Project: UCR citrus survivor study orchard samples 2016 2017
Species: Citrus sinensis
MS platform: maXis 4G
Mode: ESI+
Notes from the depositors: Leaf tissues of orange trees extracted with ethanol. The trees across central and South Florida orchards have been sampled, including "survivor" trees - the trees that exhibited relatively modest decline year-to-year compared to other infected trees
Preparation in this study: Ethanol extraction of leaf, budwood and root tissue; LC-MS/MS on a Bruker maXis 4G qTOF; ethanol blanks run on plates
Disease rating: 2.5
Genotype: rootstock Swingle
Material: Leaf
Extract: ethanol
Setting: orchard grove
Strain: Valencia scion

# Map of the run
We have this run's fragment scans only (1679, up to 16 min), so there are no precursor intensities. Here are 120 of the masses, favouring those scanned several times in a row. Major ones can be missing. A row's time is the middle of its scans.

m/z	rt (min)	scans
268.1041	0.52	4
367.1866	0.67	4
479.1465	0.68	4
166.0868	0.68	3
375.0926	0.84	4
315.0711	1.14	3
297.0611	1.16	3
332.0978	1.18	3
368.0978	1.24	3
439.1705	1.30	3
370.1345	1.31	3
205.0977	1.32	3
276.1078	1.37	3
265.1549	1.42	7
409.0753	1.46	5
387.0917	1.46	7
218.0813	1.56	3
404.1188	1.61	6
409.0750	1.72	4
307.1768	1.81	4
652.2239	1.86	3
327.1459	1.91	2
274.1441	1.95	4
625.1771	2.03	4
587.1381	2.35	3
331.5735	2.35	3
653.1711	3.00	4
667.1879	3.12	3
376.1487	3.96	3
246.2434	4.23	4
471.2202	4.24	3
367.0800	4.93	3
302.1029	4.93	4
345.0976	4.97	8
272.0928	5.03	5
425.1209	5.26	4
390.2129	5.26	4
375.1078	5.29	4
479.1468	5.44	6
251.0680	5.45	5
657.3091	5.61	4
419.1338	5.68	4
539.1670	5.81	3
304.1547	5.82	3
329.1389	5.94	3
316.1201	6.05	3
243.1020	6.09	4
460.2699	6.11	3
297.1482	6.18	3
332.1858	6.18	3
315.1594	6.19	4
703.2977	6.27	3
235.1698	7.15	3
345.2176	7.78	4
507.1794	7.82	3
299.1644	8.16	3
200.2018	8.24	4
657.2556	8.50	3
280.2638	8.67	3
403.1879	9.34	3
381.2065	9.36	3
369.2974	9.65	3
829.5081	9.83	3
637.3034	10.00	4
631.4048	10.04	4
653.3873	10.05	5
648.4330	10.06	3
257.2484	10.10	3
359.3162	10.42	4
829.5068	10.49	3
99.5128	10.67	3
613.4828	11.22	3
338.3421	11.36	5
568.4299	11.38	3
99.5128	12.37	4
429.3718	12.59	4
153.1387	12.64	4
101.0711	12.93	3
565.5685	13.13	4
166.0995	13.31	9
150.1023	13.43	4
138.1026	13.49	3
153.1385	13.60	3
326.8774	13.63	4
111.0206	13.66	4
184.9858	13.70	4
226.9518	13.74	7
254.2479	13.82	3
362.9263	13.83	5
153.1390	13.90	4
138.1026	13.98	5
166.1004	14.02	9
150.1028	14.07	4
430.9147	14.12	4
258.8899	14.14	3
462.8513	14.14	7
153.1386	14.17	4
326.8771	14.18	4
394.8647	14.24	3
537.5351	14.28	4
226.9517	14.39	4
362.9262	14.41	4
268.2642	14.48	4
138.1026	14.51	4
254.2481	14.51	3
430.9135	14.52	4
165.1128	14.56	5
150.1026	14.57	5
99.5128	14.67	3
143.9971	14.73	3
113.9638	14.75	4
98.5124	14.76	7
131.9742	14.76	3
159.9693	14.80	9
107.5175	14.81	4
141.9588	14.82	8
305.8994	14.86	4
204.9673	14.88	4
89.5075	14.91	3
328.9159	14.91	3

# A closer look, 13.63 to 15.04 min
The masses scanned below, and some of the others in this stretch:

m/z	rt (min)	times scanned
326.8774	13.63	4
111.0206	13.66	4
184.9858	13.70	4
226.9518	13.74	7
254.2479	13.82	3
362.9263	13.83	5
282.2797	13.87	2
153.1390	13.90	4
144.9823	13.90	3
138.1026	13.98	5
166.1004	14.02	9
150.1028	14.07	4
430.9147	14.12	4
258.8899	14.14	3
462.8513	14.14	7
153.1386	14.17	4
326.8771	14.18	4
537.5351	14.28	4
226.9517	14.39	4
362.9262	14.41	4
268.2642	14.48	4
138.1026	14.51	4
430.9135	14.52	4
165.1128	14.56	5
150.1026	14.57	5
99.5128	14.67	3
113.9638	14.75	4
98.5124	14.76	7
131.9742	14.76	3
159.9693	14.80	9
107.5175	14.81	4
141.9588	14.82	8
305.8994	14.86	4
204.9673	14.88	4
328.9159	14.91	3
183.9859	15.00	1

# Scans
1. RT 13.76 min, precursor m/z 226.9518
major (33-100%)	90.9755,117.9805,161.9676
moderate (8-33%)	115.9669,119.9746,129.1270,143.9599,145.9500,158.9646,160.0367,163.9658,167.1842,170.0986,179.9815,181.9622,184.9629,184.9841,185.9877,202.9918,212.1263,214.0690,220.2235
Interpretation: Reads as salt cluster ion. (p = 0.65)

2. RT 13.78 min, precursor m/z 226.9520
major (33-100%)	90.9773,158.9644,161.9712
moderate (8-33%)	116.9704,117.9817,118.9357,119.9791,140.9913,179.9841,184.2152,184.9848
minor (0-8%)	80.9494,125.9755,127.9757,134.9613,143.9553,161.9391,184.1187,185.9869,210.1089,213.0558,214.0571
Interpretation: Reads as salt cluster ion. (p = 0.80)

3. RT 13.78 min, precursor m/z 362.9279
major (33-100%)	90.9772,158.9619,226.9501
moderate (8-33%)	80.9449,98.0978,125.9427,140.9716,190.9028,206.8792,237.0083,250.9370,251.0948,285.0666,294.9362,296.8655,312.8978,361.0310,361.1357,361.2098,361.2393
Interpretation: Reads as salt cluster ion. (p = 0.65)

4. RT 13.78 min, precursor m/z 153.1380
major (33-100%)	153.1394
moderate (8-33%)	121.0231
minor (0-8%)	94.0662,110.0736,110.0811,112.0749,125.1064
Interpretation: Ion formula probably C9H17N2+. A better scan would help confirm this.

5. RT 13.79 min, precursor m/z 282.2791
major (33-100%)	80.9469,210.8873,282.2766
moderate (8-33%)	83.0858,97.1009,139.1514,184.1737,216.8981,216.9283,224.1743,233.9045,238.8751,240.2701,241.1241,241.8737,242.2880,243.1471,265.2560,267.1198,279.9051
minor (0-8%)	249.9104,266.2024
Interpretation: Low-mass fragments fit 97.1009 C7H13+, 83.0858 C6H11+. No confident formula. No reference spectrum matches.

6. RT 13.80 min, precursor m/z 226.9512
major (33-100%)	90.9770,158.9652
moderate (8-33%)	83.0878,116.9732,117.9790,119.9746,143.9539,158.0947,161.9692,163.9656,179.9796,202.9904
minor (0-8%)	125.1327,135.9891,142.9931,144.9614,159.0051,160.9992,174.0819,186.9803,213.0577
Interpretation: Reads as salt cluster ion. A better scan would help confirm this. (p = 0.78)

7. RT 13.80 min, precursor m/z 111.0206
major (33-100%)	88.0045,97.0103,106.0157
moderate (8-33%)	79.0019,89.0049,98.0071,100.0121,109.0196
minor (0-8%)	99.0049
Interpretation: Ion formula probably C2H8O3P+. A better scan would help confirm this. Some main peaks are unassigned, so the spectrum may be mixed.

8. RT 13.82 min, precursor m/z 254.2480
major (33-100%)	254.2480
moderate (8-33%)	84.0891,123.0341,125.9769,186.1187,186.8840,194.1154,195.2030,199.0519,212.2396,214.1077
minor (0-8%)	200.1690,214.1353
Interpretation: Ion formula probably C16H32NO+. A better scan would help confirm this.

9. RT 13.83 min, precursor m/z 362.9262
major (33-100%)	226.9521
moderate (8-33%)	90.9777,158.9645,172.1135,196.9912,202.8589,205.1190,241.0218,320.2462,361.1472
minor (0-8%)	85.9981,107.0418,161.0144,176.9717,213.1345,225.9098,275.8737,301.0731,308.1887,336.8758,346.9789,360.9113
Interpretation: Reads as salt cluster ion. A better scan would help confirm this. (p = 0.78)

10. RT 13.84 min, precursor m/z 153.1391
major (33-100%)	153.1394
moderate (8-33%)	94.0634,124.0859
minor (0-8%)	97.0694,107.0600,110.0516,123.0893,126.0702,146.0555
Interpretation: Ion formula probably C9H17N2+. A better scan would help confirm this.

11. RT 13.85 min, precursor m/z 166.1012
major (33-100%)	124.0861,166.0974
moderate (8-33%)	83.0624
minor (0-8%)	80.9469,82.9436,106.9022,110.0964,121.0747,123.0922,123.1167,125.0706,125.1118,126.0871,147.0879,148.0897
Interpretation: No confident formula. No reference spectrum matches.

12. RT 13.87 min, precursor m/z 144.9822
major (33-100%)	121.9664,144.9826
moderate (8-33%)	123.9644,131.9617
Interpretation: Reads as inorganic or metal-containing ion. (p = 0.80)

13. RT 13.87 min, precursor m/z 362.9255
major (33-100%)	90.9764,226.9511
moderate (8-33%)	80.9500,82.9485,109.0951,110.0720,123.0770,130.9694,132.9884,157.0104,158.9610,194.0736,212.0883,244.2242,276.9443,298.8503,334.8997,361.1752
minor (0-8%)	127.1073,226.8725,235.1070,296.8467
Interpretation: Reads as salt cluster ion. A better scan would help confirm this. (p = 0.77)

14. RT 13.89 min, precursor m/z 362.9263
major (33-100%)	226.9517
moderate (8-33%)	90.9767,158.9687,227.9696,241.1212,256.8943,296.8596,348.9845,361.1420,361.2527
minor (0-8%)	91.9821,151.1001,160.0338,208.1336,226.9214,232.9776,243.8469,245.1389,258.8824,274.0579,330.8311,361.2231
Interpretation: Reads as salt cluster ion. (p = 0.65)

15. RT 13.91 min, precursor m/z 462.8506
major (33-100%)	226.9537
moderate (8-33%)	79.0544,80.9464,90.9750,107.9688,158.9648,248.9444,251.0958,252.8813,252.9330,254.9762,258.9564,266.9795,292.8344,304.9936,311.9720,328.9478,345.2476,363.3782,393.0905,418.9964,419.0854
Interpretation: Reads as inorganic or metal-containing ion. (p = 0.65)

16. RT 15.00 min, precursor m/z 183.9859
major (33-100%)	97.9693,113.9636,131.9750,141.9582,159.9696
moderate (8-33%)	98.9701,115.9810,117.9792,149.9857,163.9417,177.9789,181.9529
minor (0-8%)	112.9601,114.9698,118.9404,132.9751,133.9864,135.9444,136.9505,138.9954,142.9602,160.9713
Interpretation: Reads as inorganic or metal-containing ion. (p = 0.80)

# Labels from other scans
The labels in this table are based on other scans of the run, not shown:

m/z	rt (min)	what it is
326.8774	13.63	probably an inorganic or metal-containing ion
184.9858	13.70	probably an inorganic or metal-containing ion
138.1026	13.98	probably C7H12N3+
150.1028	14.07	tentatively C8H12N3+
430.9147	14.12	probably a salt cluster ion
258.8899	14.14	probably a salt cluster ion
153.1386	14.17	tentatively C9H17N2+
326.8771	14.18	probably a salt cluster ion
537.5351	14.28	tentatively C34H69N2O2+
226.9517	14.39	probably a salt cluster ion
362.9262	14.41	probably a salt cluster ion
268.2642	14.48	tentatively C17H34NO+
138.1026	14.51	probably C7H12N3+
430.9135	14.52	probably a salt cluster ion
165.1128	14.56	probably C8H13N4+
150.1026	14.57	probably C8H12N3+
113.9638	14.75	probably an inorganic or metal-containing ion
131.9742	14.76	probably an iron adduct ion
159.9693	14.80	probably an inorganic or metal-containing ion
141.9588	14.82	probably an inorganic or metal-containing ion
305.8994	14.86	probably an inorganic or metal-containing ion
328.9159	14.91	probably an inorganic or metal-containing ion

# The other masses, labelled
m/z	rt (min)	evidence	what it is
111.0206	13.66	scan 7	tentatively C2H8O3P+ (the spectrum may be mixed)
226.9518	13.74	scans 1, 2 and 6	probably a salt cluster ion
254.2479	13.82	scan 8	tentatively C16H32NO+
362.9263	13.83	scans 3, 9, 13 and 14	probably a salt cluster ion
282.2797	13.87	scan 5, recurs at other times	no label (perhaps background, or a peak's tail)
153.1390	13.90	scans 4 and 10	tentatively C9H17N2+
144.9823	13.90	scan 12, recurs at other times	probably an inorganic or metal-containing ion (perhaps background, or a peak's tail)
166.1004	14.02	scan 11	no label
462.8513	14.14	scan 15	probably an inorganic or metal-containing ion
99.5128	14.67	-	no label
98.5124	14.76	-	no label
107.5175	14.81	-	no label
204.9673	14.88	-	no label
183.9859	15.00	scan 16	probably an inorganic or metal-containing ion